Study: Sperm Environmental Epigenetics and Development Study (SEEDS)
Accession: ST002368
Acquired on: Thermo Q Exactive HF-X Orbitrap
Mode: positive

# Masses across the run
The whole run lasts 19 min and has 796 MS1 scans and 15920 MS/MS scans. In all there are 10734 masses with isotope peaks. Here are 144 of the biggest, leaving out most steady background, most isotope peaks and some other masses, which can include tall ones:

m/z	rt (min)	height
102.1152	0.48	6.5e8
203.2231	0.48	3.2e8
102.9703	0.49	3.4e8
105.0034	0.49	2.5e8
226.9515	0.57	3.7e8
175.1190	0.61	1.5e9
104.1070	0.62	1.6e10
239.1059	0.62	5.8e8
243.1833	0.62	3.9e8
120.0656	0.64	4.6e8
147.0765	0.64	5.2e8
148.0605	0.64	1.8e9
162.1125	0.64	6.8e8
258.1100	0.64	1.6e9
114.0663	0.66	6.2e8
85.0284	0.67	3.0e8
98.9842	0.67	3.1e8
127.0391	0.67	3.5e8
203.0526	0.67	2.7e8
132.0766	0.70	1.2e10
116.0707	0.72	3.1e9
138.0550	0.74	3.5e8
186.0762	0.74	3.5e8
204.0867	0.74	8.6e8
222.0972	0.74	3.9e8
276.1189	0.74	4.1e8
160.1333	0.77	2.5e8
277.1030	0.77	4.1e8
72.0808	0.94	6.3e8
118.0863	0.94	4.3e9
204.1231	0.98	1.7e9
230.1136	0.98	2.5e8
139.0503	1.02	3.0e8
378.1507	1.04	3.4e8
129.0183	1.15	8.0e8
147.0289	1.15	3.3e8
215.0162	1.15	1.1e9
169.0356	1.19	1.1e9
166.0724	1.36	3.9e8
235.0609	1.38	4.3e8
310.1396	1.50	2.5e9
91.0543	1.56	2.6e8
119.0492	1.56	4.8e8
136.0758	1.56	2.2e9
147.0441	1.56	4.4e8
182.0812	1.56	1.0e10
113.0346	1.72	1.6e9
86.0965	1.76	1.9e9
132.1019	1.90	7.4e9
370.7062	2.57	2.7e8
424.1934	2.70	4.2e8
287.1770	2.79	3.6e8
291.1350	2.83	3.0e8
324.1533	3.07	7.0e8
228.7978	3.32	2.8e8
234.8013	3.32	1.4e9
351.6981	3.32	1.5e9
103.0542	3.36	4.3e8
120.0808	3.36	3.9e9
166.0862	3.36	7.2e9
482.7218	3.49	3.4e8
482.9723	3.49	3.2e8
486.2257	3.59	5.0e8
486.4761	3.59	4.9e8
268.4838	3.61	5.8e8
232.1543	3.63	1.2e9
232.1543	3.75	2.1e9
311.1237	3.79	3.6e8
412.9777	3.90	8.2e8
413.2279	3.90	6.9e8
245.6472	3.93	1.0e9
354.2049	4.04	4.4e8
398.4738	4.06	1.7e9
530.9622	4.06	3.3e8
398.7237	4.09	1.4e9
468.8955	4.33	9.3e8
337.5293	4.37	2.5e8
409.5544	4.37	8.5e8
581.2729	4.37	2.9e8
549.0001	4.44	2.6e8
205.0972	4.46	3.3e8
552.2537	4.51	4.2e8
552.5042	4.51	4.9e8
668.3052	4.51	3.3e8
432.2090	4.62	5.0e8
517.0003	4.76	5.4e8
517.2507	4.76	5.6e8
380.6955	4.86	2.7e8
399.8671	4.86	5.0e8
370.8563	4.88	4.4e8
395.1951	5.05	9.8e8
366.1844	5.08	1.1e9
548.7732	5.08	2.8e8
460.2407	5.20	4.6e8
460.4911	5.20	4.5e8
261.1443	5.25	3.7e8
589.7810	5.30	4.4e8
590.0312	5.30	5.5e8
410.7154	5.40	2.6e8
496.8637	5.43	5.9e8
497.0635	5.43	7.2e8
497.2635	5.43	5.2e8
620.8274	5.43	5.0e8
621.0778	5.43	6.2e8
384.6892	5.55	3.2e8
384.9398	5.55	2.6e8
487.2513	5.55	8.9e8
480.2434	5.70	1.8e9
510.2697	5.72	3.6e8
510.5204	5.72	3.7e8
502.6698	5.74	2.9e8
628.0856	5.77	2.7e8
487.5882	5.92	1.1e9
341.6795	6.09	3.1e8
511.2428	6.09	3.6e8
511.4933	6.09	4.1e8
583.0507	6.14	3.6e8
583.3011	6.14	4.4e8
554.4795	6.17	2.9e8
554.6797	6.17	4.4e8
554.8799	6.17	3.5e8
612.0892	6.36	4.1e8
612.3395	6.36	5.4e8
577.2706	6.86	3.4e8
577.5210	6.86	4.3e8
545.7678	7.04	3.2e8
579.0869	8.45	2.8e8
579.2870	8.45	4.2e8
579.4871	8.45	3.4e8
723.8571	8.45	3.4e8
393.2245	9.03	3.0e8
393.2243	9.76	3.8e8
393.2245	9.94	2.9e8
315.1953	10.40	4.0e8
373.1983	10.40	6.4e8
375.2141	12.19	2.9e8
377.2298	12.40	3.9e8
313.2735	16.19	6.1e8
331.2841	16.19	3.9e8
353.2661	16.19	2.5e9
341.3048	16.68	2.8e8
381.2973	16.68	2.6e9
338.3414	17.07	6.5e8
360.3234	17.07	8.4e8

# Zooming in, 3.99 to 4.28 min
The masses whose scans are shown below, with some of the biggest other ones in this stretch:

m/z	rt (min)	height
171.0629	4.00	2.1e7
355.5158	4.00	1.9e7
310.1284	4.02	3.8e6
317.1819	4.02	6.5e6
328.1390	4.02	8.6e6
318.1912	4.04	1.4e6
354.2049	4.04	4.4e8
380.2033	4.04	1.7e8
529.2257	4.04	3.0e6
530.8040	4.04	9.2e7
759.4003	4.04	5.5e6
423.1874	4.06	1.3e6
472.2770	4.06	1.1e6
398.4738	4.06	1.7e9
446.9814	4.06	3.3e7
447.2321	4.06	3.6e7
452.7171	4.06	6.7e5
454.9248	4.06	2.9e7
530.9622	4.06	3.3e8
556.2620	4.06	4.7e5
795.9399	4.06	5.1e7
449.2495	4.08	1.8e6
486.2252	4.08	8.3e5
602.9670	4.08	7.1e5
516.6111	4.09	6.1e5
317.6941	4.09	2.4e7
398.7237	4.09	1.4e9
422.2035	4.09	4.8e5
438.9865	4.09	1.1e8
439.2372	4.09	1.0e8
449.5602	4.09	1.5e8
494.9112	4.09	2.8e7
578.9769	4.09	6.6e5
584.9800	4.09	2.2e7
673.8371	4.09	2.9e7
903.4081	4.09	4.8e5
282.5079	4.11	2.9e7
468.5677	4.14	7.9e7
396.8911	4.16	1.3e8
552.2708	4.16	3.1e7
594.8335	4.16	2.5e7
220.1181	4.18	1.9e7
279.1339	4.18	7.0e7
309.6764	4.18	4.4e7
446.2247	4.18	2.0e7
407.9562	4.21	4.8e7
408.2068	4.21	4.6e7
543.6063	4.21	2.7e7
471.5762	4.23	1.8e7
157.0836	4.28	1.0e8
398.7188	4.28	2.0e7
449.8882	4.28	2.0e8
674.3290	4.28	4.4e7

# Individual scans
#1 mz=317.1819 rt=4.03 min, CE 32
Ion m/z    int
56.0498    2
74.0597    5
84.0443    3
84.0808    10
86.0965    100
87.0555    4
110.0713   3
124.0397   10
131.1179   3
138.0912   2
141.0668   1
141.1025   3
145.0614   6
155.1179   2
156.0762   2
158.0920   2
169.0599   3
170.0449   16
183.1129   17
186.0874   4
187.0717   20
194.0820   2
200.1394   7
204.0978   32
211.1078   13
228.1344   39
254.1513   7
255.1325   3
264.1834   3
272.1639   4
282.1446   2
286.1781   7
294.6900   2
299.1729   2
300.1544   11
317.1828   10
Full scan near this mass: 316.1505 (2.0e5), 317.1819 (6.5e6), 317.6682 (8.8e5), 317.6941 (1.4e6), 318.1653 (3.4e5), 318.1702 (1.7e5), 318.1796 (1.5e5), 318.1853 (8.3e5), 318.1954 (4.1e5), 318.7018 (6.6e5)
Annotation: [M+H]+ of C13H24N4O5; a weak lead is Leu-Asn-Ala, CC(C)CC(N)C(=O)NC(CC(N)=O)C(=O)NC(C)C(=O)O or something close to it. Confidence 0.51.
Structure candidates for C13H24N4O5 [M+H]+, most likely first: Leu-Asn-Ala, CC(C)CC(N)C(=O)NC(CC(N)=O)C(=O)NC(C)C(=O)O, p=0.20 | Ile-Asn-Ala, CCC(C)C(N)C(=O)NC(CC(N)=O)C(=O)NC(C)C(=O)O, p=0.13 | not listed, p=0.67

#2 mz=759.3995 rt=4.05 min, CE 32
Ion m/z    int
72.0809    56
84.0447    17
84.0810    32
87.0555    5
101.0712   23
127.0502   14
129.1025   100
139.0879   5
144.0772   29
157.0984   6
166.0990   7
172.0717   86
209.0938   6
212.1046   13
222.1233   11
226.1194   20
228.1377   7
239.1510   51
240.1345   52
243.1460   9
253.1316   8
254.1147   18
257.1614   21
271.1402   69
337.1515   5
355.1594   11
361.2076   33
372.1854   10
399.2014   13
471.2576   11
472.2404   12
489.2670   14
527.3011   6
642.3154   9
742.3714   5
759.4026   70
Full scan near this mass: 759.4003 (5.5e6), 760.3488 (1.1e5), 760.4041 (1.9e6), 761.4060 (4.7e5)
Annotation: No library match. Tentative formulas, best first: C39H59N4O9S+, score 0.14. Small ions: 172.0717 C6H10N3O3+, 144.0772 C5H10N3O2+, 129.1025 C6H13N2O+, 84.0810 C5H10N+, 72.0809 C4H10N+. Often a marker: 84.0810 (lysine or pipecolate immonium); isomers are possible.

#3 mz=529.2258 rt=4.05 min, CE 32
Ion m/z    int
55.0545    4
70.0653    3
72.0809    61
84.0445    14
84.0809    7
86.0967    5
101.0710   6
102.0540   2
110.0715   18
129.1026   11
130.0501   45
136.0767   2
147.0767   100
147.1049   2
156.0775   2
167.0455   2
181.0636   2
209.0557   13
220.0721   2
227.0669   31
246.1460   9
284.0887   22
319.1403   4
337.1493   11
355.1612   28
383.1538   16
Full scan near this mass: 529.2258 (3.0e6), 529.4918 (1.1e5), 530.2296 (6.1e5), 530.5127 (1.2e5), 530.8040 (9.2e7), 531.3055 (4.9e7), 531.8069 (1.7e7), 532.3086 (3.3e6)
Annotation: Ion C21H33N6O10+, likely [M+H]+ of C21H32N6O10; structure open. Confidence 0.87.
Structure candidates for C21H32N6O10 [M+H]+, most likely first: CC(C)C(NC(=O)CNC(=O)C(CC(=O)O)NC(=O)C1CCC(=O)N1)C(=O)NC(CCC(N)=O)C(=O)O (in silico), p=0.16 | not listed, p=0.84

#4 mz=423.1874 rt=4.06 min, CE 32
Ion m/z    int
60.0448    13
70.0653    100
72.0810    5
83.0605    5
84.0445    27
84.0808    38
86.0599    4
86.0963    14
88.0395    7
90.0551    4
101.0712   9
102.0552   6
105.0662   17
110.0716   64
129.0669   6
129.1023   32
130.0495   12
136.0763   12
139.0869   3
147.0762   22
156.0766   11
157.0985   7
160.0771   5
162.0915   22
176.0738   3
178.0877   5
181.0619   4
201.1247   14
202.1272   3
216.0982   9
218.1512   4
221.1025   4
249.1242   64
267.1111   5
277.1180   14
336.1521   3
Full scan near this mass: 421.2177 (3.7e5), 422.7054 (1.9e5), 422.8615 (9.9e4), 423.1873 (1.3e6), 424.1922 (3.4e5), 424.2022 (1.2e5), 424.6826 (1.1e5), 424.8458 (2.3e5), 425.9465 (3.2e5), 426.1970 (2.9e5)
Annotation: Ion C19H27N4O7+, likely [M+H]+ of C19H26N4O7; structure open. Confidence 0.77.

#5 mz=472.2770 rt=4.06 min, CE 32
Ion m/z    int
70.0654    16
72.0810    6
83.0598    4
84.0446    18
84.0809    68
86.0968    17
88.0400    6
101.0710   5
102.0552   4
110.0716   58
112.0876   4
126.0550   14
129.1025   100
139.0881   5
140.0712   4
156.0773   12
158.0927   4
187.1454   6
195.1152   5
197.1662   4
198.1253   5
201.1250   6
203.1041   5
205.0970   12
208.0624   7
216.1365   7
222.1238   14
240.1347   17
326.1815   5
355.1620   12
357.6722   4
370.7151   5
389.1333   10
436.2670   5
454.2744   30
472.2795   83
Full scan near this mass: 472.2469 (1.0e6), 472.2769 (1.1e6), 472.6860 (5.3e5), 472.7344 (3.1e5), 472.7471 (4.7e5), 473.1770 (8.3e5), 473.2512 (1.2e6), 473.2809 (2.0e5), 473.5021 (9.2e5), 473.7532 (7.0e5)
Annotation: Tentative composition C21H38N5O7+. This scan alone may not settle the call. Confidence 0.75. The spectrum may be mixed.

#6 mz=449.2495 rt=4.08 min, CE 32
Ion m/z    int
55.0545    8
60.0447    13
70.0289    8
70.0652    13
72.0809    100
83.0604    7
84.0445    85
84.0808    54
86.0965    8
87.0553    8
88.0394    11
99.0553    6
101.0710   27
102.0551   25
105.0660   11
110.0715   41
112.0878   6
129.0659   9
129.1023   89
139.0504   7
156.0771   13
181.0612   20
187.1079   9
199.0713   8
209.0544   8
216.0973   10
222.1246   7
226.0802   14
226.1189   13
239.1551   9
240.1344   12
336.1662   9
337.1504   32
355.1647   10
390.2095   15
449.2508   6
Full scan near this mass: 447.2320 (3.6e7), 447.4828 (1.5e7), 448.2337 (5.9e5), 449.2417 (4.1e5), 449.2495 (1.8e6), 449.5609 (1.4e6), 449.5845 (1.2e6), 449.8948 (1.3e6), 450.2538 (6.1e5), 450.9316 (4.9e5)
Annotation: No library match. No confident formula. Small ions: 129.1023 C6H13N2O+, 110.0715 C5H8N3+, 84.0808 C5H10N+, 84.0445 C4H6NO+, 72.0809 C4H10N+. Often a marker: 110.0715 (histidine immonium), 84.0808 (lysine or pipecolate immonium), 84.0445 (glutamate or glutamine fragment); isomers are possible. The spectrum may be mixed.

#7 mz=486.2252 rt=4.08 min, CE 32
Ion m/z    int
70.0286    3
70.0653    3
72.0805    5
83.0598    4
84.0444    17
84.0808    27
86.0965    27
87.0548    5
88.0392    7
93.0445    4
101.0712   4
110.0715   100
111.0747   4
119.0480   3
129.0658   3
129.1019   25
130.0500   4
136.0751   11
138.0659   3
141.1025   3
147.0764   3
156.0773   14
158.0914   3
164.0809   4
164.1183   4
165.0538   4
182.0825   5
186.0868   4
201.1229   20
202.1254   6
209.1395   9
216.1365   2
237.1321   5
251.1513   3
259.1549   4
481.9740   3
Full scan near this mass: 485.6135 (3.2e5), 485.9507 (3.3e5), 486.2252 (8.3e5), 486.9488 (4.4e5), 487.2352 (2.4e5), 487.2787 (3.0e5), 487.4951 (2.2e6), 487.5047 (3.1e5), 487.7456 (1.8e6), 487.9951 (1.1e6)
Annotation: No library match. No confident formula. Small ions: 129.1019 C6H13N2O+, 110.0715 C5H8N3+, 86.0965 C5H12N+, 84.0808 C5H10N+, 84.0444 C4H6NO+. Often a marker: 110.0715 (histidine immonium), 86.0965 (leucine or isoleucine immonium), 84.0808 (lysine or pipecolate immonium); isomers are possible. The spectrum may be mixed.

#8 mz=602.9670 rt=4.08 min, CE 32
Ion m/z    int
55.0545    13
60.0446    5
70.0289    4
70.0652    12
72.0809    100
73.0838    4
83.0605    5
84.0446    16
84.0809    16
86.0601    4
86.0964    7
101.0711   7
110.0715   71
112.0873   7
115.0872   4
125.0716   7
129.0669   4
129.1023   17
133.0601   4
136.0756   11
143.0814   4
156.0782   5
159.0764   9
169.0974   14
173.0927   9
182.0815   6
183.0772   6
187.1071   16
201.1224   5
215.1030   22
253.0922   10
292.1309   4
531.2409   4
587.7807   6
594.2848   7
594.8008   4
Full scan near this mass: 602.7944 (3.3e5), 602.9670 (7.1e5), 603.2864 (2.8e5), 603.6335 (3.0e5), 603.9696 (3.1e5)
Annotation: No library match. No confident formula. Small ions: 129.1023 C6H13N2O+, 110.0715 C5H8N3+, 84.0809 C5H10N+, 84.0446 C4H6NO+, 72.0809 C4H10N+. Often a marker: 110.0715 (histidine immonium), 84.0809 (lysine or pipecolate immonium), 84.0446 (glutamate or glutamine fragment); isomers are possible. The spectrum may be mixed.

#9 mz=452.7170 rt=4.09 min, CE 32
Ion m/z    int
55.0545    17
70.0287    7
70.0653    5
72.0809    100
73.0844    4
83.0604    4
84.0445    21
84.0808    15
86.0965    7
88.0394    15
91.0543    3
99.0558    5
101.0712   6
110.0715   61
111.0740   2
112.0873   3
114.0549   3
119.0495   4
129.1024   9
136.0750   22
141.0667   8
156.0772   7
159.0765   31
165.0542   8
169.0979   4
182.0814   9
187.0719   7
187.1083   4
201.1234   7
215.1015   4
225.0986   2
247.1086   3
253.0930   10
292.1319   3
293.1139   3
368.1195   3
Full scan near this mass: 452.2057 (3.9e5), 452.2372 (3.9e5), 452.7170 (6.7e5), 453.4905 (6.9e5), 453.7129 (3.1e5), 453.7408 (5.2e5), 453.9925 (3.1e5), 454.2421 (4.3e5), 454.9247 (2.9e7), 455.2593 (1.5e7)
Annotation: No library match. No confident formula. Small ions: 159.0765 C6H11N2O3+, 110.0715 C5H8N3+, 84.0445 C4H6NO+, 72.0809 C4H10N+, 55.0545 C4H7+. Often a marker: 110.0715 (histidine immonium), 84.0445 (glutamate or glutamine fragment); isomers are possible. The spectrum may be mixed.

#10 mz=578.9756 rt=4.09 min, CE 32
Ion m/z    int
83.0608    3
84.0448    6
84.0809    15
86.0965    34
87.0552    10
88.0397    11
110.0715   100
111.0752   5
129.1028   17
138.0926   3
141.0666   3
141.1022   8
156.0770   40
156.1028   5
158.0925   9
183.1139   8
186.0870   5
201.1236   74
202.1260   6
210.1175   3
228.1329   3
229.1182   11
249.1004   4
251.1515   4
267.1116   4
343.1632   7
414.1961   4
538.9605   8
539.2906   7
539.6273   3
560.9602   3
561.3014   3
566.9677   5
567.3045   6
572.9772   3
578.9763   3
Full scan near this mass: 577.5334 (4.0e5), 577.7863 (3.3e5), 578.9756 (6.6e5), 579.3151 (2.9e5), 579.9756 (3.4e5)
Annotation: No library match. No confident formula. Small ions: 156.0770 C6H10N3O2+, 129.1028 C6H13N2O+, 110.0715 C5H8N3+, 86.0965 C5H12N+, 84.0809 C5H10N+. Often a marker: 110.0715 (histidine immonium), 86.0965 (leucine or isoleucine immonium), 84.0809 (lysine or pipecolate immonium); isomers are possible.

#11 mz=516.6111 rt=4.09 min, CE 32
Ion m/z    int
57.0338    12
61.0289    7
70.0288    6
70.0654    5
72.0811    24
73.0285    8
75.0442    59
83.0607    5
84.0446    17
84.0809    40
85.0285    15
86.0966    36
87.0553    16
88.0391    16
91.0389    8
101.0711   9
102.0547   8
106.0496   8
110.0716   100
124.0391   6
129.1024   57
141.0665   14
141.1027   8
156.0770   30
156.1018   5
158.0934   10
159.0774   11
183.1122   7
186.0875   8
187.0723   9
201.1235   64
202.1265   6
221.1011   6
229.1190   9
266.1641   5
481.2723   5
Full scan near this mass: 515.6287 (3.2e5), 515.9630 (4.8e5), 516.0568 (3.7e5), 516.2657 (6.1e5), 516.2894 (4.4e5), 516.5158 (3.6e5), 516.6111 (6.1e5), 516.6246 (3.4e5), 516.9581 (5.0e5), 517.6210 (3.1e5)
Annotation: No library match. No confident formula. Small ions: 129.1024 C6H13N2O+, 110.0716 C5H8N3+, 86.0966 C5H12N+, 84.0809 C5H10N+, 75.0442 C3H7O2+. Often a marker: 110.0716 (histidine immonium), 86.0966 (leucine or isoleucine immonium), 84.0809 (lysine or pipecolate immonium); isomers are possible. The spectrum may be mixed.

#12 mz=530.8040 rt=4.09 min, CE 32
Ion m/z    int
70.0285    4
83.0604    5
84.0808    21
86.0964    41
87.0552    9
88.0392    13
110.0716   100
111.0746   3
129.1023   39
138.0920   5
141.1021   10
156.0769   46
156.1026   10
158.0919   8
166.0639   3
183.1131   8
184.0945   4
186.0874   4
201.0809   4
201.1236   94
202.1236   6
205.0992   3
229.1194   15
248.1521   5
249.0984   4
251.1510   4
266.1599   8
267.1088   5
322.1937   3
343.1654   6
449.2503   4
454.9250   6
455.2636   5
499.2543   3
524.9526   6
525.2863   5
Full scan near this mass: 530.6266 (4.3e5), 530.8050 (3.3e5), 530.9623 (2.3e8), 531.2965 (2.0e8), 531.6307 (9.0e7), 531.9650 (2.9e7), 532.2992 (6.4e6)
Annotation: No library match. No confident formula. Small ions: 156.0769 C6H10N3O2+, 129.1023 C6H13N2O+, 110.0716 C5H8N3+, 86.0964 C5H12N+, 84.0808 C5H10N+. Often a marker: 110.0716 (histidine immonium), 86.0964 (leucine or isoleucine immonium), 84.0808 (lysine or pipecolate immonium); isomers are possible. The spectrum may be mixed.

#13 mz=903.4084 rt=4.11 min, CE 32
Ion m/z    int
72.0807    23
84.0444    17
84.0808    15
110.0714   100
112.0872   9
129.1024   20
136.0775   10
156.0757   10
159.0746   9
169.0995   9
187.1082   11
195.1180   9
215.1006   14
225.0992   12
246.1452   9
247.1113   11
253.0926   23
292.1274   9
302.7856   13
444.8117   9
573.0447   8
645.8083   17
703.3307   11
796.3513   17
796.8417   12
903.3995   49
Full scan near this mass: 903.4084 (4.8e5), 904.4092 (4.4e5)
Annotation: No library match. No confident formula. Small ions: 129.1024 C6H13N2O+, 110.0714 C5H8N3+, 84.0808 C5H10N+, 84.0444 C4H6NO+, 72.0807 C4H10N+. Often a marker: 110.0714 (histidine immonium), 84.0808 (lysine or pipecolate immonium), 84.0444 (glutamate or glutamine fragment); isomers are possible.

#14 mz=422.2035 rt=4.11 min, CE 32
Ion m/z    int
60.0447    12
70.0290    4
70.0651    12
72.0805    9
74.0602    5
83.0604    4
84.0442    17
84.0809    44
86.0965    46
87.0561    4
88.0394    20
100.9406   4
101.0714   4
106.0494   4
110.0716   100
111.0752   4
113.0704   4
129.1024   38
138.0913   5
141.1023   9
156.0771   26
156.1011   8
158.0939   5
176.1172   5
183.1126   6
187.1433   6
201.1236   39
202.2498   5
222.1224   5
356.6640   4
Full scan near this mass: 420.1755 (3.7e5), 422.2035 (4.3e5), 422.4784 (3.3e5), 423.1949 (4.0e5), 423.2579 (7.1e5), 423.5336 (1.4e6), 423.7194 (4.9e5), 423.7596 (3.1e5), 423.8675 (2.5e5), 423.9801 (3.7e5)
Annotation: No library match. Tentative formulas, best first: C19H28N5O6+, score 0.30. Small ions: 156.0771 C6H10N3O2+, 129.1024 C6H13N2O+, 110.0716 C5H8N3+, 86.0965 C5H12N+, 84.0809 C5H10N+. Often a marker: 110.0716 (histidine immonium), 86.0965 (leucine or isoleucine immonium), 84.0809 (lysine or pipecolate immonium); isomers are possible.

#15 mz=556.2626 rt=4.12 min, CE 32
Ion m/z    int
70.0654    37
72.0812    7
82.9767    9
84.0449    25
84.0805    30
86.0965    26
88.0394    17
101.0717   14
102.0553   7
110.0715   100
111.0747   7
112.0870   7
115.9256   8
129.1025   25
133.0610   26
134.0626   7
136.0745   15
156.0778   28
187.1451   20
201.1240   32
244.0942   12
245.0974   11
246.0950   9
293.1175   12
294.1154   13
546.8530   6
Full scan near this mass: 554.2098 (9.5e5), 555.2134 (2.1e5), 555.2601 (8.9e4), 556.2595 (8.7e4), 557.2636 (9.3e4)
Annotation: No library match. No confident formula. Small ions: 110.0715 C5H8N3+, 86.0965 C5H12N+, 84.0805 C5H10N+, 84.0449 C4H6NO+, 70.0654 C4H8N+. Often a marker: 110.0715 (histidine immonium), 86.0965 (leucine or isoleucine immonium), 84.0805 (lysine or pipecolate immonium); isomers are possible.

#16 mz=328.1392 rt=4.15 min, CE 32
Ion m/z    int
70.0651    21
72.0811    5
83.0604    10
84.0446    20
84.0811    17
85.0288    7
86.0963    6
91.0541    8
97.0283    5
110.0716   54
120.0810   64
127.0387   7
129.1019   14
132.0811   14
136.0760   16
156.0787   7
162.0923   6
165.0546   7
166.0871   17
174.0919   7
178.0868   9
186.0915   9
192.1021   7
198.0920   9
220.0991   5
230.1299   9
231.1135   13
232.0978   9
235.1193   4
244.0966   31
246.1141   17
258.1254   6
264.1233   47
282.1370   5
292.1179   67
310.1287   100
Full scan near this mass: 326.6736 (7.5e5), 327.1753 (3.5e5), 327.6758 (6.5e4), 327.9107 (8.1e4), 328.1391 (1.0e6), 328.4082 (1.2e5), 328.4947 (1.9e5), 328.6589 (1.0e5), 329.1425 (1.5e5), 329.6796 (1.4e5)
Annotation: Ion C15H22NO7+, likely [M+H]+ of C15H21NO7; structure open. Confidence 0.97. Class: Carboxylic acids and derivatives.
Structure candidates for C15H21NO7 [M+H]+, most likely first: O=CC(NC(Cc1ccccc1)C(=O)O)C(O)C(O)C(O)CO, p=0.22 | NC(Cc1ccccc1)C(=O)OCC1OC(O)(CO)C(O)C1O, p=0.04 | NC(Cc1ccccc1)C(=O)OCC(=O)C(O)C(O)C(O)CO, p=0.04 | not listed, p=0.70

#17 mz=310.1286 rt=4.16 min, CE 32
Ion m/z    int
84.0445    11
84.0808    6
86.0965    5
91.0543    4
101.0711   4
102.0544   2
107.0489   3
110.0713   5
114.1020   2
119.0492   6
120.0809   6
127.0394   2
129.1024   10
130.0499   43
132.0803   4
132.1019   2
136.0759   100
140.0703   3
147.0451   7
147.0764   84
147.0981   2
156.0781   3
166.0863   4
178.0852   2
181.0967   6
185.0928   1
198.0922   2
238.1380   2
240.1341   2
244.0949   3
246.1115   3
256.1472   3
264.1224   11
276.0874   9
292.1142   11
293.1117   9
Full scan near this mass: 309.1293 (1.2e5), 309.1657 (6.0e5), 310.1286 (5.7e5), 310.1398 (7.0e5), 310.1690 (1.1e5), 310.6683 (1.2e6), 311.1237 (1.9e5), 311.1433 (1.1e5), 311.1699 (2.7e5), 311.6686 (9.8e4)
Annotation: Comes out with scan 16, and together they fit one molecule, C15H21NO7, as [M+H]+ there and [M+H-H2O]+ here. The ion is then C15H20NO6+.
Structure candidates for C15H21NO7 [M+H-H2O]+, most likely first: O=CC(NC(Cc1ccccc1)C(=O)O)C(O)C(O)C(O)CO, p=0.20 | not listed, p=0.80

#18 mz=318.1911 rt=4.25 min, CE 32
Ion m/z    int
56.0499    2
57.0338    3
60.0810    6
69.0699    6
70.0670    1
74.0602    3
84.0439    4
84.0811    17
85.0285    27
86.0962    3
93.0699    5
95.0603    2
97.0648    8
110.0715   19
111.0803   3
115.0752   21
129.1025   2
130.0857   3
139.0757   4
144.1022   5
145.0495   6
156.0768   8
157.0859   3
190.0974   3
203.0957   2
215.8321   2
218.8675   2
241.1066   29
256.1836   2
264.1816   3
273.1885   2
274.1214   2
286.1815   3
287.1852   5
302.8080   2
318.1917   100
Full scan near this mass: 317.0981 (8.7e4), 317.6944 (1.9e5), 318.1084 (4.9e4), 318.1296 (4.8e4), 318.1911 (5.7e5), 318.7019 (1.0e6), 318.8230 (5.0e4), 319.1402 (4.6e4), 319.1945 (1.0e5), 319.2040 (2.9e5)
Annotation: Likely the lipid CAR 8:1;O2 (C15H27NO6, [M+H]+). Confidence 0.72. The spectrum may be mixed.

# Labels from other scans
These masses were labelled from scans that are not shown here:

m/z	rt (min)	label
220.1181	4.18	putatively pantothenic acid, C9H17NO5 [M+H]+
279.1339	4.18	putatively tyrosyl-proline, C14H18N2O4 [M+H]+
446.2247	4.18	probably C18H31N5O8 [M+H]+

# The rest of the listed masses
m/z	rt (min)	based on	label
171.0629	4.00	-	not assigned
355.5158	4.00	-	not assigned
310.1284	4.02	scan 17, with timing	probably [M+H-H2O]+ of the molecule that gives 328.1390 (C15H21NO7)
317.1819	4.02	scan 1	tentatively Leu-Asn-Ala or an isomer, C13H24N4O5 [M+H]+
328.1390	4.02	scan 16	probably C15H21NO7 [M+H]+
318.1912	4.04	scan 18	likely CAR 8:1;O2, C15H27NO6 [M+H]+ (the spectrum may be mixed)
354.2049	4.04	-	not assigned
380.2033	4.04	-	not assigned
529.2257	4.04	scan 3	probably C21H32N6O10 [M+H]+
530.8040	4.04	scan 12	not assigned
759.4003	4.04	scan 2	not assigned
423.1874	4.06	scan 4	probably C19H26N4O7 [M+H]+
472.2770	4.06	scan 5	tentatively C21H38N5O7+ (the spectrum may be mixed)
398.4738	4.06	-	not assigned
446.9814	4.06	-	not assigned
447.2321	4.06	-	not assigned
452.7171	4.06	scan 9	not assigned
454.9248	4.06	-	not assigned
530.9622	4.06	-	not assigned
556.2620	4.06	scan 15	not assigned
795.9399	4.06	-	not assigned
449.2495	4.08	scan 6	not assigned
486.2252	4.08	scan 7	not assigned
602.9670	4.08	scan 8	not assigned
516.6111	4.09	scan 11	not assigned
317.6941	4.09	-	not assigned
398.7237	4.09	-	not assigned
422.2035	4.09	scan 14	not assigned
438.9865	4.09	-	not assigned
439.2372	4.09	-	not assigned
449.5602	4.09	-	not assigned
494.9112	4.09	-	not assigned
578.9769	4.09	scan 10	not assigned
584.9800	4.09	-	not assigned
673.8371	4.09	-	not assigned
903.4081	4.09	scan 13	not assigned
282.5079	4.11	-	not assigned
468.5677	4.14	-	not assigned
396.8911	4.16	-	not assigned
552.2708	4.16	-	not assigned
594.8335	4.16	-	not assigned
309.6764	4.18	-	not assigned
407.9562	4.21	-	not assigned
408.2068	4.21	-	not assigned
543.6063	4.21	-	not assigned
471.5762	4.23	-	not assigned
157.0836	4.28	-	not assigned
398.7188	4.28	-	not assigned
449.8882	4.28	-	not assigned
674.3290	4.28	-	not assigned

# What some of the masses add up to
- At 4.02 min, 2 masses probably come from one molecule, C15H21NO7: 328.1390 [M+H]+ and 310.1284 [M+H-H2O]+.